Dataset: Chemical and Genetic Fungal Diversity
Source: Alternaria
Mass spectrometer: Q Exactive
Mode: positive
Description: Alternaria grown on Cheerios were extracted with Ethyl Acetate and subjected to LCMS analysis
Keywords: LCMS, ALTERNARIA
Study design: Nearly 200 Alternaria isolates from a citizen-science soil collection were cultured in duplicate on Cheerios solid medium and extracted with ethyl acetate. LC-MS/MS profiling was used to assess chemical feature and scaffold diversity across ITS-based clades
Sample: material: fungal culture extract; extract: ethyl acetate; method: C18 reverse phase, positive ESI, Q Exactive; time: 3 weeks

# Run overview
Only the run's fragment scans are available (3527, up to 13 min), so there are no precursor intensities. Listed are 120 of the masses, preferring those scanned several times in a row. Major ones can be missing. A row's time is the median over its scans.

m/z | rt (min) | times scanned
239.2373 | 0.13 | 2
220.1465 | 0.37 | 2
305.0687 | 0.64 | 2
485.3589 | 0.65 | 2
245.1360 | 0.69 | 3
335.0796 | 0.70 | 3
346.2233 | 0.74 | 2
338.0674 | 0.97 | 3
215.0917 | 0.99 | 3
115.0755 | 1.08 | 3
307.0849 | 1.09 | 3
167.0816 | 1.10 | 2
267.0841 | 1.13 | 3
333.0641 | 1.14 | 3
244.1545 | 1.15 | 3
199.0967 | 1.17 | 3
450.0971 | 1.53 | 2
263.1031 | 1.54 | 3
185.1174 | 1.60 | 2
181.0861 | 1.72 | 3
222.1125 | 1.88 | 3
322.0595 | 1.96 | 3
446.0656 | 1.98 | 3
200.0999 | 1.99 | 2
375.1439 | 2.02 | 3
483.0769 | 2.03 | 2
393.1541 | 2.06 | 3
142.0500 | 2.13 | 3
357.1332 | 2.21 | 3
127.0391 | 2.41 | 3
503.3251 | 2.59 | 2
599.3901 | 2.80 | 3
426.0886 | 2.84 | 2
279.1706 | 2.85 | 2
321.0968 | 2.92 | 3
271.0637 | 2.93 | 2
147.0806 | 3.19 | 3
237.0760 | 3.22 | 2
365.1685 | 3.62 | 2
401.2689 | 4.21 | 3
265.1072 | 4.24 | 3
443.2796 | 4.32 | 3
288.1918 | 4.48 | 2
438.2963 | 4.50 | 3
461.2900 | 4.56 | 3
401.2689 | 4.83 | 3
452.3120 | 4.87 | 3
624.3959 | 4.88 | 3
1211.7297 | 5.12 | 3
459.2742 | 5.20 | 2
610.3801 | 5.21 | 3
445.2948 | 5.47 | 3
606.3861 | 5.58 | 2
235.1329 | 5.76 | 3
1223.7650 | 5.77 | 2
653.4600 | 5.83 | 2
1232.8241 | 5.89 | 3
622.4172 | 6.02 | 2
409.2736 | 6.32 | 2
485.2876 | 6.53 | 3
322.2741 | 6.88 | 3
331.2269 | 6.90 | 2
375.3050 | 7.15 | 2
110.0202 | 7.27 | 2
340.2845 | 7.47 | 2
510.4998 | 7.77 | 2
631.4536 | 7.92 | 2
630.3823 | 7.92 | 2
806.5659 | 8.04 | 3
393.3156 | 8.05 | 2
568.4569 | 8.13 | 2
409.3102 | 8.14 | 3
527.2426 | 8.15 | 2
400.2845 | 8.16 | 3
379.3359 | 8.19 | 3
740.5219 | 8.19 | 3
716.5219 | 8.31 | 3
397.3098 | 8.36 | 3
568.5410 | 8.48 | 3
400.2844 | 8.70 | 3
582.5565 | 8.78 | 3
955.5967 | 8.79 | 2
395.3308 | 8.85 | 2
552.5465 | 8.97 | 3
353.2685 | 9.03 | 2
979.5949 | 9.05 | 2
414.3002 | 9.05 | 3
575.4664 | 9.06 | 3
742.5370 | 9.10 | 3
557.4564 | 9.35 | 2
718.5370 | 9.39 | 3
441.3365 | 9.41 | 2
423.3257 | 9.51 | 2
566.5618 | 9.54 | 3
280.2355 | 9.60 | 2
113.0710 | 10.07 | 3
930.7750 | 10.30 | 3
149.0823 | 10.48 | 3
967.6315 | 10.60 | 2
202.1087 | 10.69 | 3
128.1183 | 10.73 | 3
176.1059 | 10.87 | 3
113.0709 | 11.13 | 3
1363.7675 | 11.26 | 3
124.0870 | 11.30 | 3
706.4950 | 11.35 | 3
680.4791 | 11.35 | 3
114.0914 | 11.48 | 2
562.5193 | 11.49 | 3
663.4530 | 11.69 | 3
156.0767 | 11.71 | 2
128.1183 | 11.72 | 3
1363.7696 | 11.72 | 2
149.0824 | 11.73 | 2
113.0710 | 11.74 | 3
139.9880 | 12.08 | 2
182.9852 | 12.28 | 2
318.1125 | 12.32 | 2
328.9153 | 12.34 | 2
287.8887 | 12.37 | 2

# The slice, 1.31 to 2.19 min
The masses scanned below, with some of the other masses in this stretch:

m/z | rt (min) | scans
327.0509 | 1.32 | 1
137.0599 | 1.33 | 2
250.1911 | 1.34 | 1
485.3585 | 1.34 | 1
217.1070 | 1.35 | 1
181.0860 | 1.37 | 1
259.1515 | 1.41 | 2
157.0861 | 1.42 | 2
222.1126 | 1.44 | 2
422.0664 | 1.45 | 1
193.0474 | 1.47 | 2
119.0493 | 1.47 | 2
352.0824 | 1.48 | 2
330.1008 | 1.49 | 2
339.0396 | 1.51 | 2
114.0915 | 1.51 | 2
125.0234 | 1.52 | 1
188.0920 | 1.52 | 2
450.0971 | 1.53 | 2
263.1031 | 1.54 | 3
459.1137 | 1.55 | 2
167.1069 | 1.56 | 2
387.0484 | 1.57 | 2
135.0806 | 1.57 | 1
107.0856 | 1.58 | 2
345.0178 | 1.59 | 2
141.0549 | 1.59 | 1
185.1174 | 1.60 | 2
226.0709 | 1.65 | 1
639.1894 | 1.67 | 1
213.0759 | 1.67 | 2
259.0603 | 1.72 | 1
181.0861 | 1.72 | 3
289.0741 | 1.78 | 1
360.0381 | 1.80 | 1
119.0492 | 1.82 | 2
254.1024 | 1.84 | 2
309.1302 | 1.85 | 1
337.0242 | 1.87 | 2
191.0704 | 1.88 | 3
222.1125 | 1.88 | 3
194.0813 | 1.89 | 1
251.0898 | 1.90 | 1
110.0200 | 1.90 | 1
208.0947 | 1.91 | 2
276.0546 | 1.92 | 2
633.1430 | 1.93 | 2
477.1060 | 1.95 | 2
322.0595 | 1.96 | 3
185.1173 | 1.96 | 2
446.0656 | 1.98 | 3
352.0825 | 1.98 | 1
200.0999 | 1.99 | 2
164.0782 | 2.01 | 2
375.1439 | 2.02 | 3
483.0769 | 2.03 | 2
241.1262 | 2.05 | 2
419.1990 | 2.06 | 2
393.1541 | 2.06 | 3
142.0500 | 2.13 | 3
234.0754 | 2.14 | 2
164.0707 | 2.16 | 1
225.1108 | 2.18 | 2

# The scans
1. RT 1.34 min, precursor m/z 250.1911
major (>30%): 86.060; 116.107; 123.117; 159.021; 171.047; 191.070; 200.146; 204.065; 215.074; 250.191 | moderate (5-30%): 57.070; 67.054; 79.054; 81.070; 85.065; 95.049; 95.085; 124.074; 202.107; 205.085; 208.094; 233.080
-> Fragments with one fitting formula: 123.117 C9H15+, 116.107 C6H14NO+, 95.085 C7H11+, 95.049 C6H7O+, 86.060 C4H8NO+, 85.065 C5H9O+, 81.070 C6H9+, 79.054 C6H7+, 67.054 C5H7+, 57.070 C4H9+.

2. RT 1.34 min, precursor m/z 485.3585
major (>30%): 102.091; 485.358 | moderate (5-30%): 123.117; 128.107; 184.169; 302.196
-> Likely CC1(C)CC(OC(=O)CCC(=O)OC2CC(C)(C)N(CCO)C(C)(C)C2)CC(C)(C)N1CCO (C26H48N2O6, [M+H]+). (p = 0.72).
Ranked candidates for C26H48N2O6 [M+H]+: CC1(C)CC(OC(=O)CCC(=O)OC2CC(C)(C)N(CCO)C(C)(C)C2)CC(C)(C)N1CCO (72%); CCON1C(C)(C)CC(OC(=O)CCC(=O)OC2CC(C)(C)N(OCC)C(C)(C)C2)CC1(C)C (4%); something else (24%)
Peaks: 102.091: C5H12NO+; 123.117: C9H15+; 128.107: C7H14NO+; 184.169: C11H22NO+ (piece *C1CC(C)(C)N(CCO)C(C)(C)C1); 302.196: C15H28NO5+ (piece *OC(=O)CCC(=O)OC1CC(C)(C)N(CCO)C(C)(C)C1); 485.358: C26H49N2O6+ (precursor)

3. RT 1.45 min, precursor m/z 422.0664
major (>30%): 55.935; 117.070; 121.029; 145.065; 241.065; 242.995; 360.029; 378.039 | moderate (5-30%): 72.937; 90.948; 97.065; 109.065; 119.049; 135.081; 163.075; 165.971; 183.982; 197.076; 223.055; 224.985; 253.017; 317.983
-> Fragments with one fitting formula: 135.081 C9H11O+, 117.070 C9H9+, 109.065 C7H9O+, 97.065 C6H9O+.

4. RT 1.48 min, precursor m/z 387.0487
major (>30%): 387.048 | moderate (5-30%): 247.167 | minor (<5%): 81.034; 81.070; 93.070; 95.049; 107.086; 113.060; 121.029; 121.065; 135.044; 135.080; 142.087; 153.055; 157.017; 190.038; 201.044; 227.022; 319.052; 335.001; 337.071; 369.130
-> Fragments with one fitting formula: 153.055 C8H9O3+, 121.065 C8H9O+, 113.060 C6H9O2+, 107.086 C8H11+, 95.049 C6H7O+, 93.070 C7H9+, 81.070 C6H9+, 81.034 C5H5O+.

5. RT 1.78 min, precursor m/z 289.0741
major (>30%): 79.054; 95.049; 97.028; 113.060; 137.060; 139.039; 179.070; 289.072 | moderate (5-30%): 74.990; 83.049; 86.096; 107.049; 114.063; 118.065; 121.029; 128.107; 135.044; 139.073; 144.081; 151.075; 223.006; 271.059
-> Formula candidates: C15H14ClN2O2+ 0.79. If right, neutral C15H13ClN2O2, [M+H]+. Under C15H14ClN2O2+: assigned ions: 151.075 C9H11O2+, 144.081 C10H10N+, 137.060 C8H9O2+, 135.044 C8H7O2+, 121.029 C7H5O2+, 118.065 C8H8N+, 113.060 C6H9O2+, 107.049 C7H7O+, 97.028 C5H5O2+, 95.049 C6H7O+, 83.049 C5H7O+, 79.054 C6H7+.

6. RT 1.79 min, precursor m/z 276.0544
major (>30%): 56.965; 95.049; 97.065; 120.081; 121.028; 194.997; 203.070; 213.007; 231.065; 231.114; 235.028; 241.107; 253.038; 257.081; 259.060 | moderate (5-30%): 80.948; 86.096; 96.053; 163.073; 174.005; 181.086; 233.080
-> Likely metal adduct ion. (p = 0.65)

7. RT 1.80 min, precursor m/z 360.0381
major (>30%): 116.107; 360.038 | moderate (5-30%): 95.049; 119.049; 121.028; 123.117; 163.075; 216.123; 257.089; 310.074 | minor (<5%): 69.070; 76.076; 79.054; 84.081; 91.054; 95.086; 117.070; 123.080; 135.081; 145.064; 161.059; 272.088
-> Fragments with one fitting formula: 135.081 C9H11O+, 123.117 C9H15+, 117.070 C9H9+, 116.107 C6H14NO+, 95.049 C6H7O+, 91.054 C7H7+, 79.054 C6H7+, 76.076 C3H10NO+, 69.070 C5H9+.

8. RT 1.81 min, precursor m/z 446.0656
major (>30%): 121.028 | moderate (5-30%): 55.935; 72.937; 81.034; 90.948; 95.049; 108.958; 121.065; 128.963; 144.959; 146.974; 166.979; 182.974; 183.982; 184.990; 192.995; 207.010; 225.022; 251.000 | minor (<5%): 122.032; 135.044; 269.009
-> Fragments with one fitting formula: 121.065 C8H9O+, 95.049 C6H7O+, 81.034 C5H5O+. Formula candidates: C19H16N3O8S+ 0.30.

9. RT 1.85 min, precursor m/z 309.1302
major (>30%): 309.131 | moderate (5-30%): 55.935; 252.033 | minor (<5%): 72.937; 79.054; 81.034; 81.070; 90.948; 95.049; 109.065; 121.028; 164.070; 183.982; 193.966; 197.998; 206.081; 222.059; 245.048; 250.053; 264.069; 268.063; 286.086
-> Tentative composition C14H22NaO6+. This scan alone may not settle the call.

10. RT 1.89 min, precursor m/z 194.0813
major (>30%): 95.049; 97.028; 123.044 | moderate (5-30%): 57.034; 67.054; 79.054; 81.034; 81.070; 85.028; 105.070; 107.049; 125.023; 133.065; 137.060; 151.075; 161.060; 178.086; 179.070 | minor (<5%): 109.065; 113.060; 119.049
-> Tentative composition C10H12NO3+. This scan alone may not settle the call. (p = 0.89).
Peaks: 57.034: C3H5O+; 67.054: C5H7+; 79.054: C6H7+; 81.034: C5H5O+; 81.070: C6H9+; 85.028: C4H5O2+; 95.049: C6H7O+ (loss of C4H5NO2); 97.028: C5H5O2+ (loss of C5H7NO); 105.070: C8H9+ (loss of C2H3NO3); 107.049: C7H7O+ (loss of C3H5NO2); 109.065: C7H9O+ (loss of C3H3NO2); 113.060: C6H9O2+ (loss of C4H3NO); 119.049: C8H7O+ (loss of C2H5NO2); 123.044: C7H7O2+ (loss of C3H5NO); 125.023: C6H5O3+ (loss of C4H7N); 133.065: C9H9O+ (loss of CH3NO2); 137.060: C8H9O2+ (loss of C2H3NO); 151.075: C9H11O2+ (loss of HNCO)

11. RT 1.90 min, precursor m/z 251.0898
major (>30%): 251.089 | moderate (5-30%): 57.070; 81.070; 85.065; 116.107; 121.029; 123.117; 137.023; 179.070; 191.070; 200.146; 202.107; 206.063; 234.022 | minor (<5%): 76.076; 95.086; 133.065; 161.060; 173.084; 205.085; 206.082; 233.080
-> Tentative composition C11H16NaO5+. This scan alone may not settle the call.

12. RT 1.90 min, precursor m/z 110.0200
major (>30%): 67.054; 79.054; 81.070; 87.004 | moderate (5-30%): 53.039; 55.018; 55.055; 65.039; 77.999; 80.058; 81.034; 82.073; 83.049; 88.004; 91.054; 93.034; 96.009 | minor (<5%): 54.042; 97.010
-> Fragments with one fitting formula: 65.039 C5H5+, 55.018 C3H3O+.

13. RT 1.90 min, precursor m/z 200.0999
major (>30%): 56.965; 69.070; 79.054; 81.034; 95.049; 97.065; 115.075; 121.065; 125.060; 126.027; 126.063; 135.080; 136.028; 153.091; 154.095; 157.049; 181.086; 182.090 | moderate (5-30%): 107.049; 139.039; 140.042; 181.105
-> Likely formula C10H14O4 ([M+H]+, ion C10H15O4+). What was isolated is the M+1 isotope of that ion. (p = 0.90)

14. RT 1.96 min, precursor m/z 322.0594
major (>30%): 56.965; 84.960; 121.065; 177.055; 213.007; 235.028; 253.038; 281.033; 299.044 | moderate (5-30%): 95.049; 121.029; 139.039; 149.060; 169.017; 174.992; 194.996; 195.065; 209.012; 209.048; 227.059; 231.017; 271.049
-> Reads as calcium adduct ion (CaC13H16NO6+). (p = 0.72)

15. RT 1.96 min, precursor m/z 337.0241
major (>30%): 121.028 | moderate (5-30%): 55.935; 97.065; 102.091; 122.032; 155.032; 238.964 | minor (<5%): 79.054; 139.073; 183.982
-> Reads as iron adduct ion (FeC13H15NO6+). This scan alone may not settle the call. (p = 0.81)

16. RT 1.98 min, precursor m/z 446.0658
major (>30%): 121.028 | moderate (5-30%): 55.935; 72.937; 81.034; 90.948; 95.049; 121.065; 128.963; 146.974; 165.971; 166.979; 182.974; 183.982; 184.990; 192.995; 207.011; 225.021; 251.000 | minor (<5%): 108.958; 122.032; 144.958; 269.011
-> Fragments with one fitting formula: 121.065 C8H9O+, 95.049 C6H7O+, 81.034 C5H5O+. Formula candidates: C19H16N3O8S+ 0.19.

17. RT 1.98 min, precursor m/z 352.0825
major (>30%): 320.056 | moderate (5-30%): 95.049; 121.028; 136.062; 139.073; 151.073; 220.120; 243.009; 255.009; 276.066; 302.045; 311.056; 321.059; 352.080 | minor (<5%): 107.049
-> Tentatively CC(=O)Nc1ccc(C(O)C(CO)NC(=O)C(Cl)Cl)cc1 (C13H16Cl2N2O4, [M+NH4]+). This scan alone may not settle the call. (p = 0.54).
Ranked candidates for C13H16Cl2N2O4 [M+NH4]+: CC(=O)Nc1ccc(C(O)C(CO)NC(=O)C(Cl)Cl)cc1 (54%); something else (46%)
Peaks: 95.049: C6H7O+; 107.049: C7H7O+; 121.028: C7H5O2+; 243.009: C10H9Cl2N2O+; 255.009: C11H9Cl2N2O+; 276.066: C11H16Cl2N3O+ (loss of C2H4O3); 302.045: C12H14Cl2N3O2+; 311.056: C11H17Cl2N2O4+ (loss of C2H3N); 320.056: C12H16Cl2N3O3+ (loss of CH4O); 352.080: C13H20Cl2N3O4+ (precursor)

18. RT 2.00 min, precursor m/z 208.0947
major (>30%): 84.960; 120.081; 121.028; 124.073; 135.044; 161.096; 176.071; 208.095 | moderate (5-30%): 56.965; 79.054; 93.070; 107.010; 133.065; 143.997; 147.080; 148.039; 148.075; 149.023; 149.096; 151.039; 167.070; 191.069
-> Tentative composition C9H15NNaO3+. This ion alone may not settle the call. (p = 0.74).
Peaks: 79.054: C6H7+; 93.070: C7H9+; 107.010: C4H4NaO2+; 120.081: C8H10N+; 121.028: C7H5O2+; 124.073: C5H11NNaO+ (loss of C4H4O2); 133.065: C9H9O+; 135.044: C8H7O2+; 148.075: C9H10NO+; 167.070: C9H11O3+; 208.095: C9H15NNaO3+ (precursor)

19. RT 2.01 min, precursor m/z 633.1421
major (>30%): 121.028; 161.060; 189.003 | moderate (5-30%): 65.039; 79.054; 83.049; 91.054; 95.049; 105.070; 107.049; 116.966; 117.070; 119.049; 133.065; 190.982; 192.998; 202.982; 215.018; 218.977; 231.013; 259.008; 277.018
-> Formula candidates: C27H30NaO16+ 0.53. If right, neutral C27H30O16, [M+Na]+. Under C27H30NaO16+: fragments: 277.018 C9H9O10+, 259.008 C9H7O9+, 231.013 C8H7O8+, 215.018 C8H7O7+, 192.998 C5H5O8+, 190.982 C5H3O8+, 189.003 C6H5O7+, 161.060 C10H9O2+, 133.065 C9H9O+, 121.028 C7H5O2+, 119.049 C8H7O+, 117.070 C9H9+, 107.049 C7H7O+, 105.070 C8H9+, 95.049 C6H7O+, 91.054 C7H7+, 83.049 C5H7O+, 79.054 C6H7+, 65.039 C5H5+.

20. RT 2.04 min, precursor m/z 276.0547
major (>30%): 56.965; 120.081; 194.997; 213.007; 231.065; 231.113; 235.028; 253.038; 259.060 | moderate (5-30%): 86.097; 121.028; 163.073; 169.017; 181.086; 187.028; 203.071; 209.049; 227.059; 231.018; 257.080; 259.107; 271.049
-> Likely metal adduct ion. (p = 0.65)

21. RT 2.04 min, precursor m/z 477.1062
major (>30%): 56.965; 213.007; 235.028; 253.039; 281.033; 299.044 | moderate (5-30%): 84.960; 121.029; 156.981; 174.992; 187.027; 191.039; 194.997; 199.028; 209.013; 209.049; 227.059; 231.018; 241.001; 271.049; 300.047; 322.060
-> Likely metal adduct ion. (p = 0.78)

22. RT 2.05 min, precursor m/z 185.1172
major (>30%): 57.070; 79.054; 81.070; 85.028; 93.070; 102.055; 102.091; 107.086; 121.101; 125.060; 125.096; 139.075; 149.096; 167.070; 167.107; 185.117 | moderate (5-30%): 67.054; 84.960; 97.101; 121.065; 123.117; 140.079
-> Neutral losses: H2O to 167.107, C2H6O to 139.075, C2H4O2 to 125.096, CH2O2 + H2O to 121.101. Fragments with one fitting formula: 125.096 C8H13O+, 125.060 C7H9O2+, 123.117 C9H15+, 121.101 C9H13+, 107.086 C8H11+, 97.101 C7H13+, 93.070 C7H9+, 85.028 C4H5O2+, 81.070 C6H9+, 79.054 C6H7+, 67.054 C5H7+, 57.070 C4H9+.

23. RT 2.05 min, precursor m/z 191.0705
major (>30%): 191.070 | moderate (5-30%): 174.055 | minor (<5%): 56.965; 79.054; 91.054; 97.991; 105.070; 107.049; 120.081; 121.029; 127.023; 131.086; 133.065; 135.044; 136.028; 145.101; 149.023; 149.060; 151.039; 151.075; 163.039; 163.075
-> Reads as calcium adduct ion (CaC5H15N2O3+). (p = 0.53)

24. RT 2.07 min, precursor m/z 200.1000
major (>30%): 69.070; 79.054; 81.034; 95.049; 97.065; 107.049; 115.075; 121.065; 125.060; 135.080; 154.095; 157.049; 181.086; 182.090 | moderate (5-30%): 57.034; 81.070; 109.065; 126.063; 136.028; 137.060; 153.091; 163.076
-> Likely formula C10H14O4 ([M+H]+, ion C10H15O4+). What was isolated is the M+1 isotope of that ion. (p = 0.84)

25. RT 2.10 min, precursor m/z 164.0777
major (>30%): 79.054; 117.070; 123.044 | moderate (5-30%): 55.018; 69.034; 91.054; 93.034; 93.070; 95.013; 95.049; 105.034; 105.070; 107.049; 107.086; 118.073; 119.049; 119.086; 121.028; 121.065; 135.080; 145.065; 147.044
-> Fragments with one fitting formula: 95.049 C6H7O+, 69.034 C4H5O+.

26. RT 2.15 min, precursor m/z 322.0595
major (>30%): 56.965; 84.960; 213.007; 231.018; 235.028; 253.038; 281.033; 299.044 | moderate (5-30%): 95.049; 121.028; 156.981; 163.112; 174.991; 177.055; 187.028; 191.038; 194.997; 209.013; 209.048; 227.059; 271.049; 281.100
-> Reads as calcium adduct ion (CaC13H16NO6+). (p = 0.72)

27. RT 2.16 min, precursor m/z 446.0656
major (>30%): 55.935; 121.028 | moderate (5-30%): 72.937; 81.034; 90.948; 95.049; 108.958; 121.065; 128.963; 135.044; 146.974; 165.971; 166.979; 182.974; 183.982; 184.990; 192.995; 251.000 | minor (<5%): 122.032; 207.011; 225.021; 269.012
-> Fragments with one fitting formula: 121.065 C8H9O+, 95.049 C6H7O+, 81.034 C5H5O+.

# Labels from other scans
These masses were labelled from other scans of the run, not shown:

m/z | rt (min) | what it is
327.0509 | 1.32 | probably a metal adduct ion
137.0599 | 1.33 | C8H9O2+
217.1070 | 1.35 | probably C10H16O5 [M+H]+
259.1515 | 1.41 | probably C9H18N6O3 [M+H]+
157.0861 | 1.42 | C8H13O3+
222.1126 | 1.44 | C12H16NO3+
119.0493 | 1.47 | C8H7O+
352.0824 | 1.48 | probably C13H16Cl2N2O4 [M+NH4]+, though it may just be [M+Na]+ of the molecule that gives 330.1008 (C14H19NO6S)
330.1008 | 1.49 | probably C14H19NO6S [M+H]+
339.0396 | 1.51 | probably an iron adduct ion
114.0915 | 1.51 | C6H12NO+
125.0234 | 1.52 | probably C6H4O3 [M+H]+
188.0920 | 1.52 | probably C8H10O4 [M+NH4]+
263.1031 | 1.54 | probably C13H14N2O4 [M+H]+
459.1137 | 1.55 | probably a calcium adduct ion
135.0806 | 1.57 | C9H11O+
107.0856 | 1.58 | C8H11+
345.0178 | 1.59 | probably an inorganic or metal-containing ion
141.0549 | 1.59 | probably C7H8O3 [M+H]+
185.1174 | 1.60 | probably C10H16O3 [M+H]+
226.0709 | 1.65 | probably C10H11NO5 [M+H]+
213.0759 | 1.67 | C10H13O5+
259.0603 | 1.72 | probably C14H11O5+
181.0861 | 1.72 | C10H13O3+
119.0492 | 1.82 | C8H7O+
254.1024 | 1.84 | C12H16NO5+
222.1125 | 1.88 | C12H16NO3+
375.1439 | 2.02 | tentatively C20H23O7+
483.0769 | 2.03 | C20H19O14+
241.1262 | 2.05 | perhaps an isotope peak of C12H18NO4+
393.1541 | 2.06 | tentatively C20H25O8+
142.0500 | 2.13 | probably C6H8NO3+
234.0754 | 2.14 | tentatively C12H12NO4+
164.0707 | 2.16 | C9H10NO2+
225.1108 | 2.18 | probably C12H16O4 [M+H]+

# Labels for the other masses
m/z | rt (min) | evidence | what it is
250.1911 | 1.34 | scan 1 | unlabelled
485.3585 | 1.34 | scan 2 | likely CC1(C)CC(OC(=O)CCC(=O)OC2CC(C)(C)N(CCO)C(C)(C)C2)CC(C)(C)N1CCO, C26H48N2O6 [M+H]+, usually a lab contaminant
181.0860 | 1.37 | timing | probably [M+H-2H2O]+ of the molecule that gives 217.1070 (C10H16O5)
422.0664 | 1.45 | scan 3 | unlabelled
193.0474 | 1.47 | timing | probably [M+Na]+ of the molecule that gives 188.0920 (C8H10O4)
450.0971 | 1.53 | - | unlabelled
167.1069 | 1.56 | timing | probably [M+H-H2O]+ of the molecule that gives 185.1174 (C10H16O3)
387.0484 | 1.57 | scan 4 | unlabelled
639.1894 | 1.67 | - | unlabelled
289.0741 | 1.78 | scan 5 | unlabelled
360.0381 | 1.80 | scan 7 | unlabelled
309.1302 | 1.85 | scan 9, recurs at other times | tentatively C14H22NaO6+ (perhaps background, or a peak's tail)
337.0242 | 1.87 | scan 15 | probably an iron adduct ion
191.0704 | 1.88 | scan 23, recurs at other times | probably a calcium adduct ion (perhaps background, or a peak's tail)
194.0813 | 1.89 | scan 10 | tentatively C10H12NO3+
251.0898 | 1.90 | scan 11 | tentatively C11H16NaO5+
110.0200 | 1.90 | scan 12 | unlabelled
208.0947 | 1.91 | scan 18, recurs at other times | tentatively C9H15NNaO3+ (perhaps background, or a peak's tail)
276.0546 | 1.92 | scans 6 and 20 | probably a metal adduct ion
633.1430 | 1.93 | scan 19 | unlabelled
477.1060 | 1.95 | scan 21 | probably a metal adduct ion
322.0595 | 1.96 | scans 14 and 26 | probably a calcium adduct ion
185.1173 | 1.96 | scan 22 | unlabelled
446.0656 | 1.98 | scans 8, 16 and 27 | unlabelled
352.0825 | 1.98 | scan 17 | tentatively CC(=O)Nc1ccc(C(O)C(CO)NC(=O)C(Cl)Cl)cc1, C13H16Cl2N2O4 [M+NH4]+
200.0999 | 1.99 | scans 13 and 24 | perhaps an isotope peak of C10H15O4+
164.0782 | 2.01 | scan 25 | unlabelled
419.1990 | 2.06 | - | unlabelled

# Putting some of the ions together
- At 1.35 min, 2 masses probably come from one molecule, C10H16O5: 217.1070 [M+H]+ and 181.0860 [M+H-2H2O]+.
- At 1.52 min, 2 masses probably come from one molecule, C8H10O4: 188.0920 [M+NH4]+ and 193.0474 [M+Na]+.
- At 1.60 min, 2 masses probably come from one molecule, C10H16O3: 185.1174 [M+H]+ and 167.1069 [M+H-H2O]+.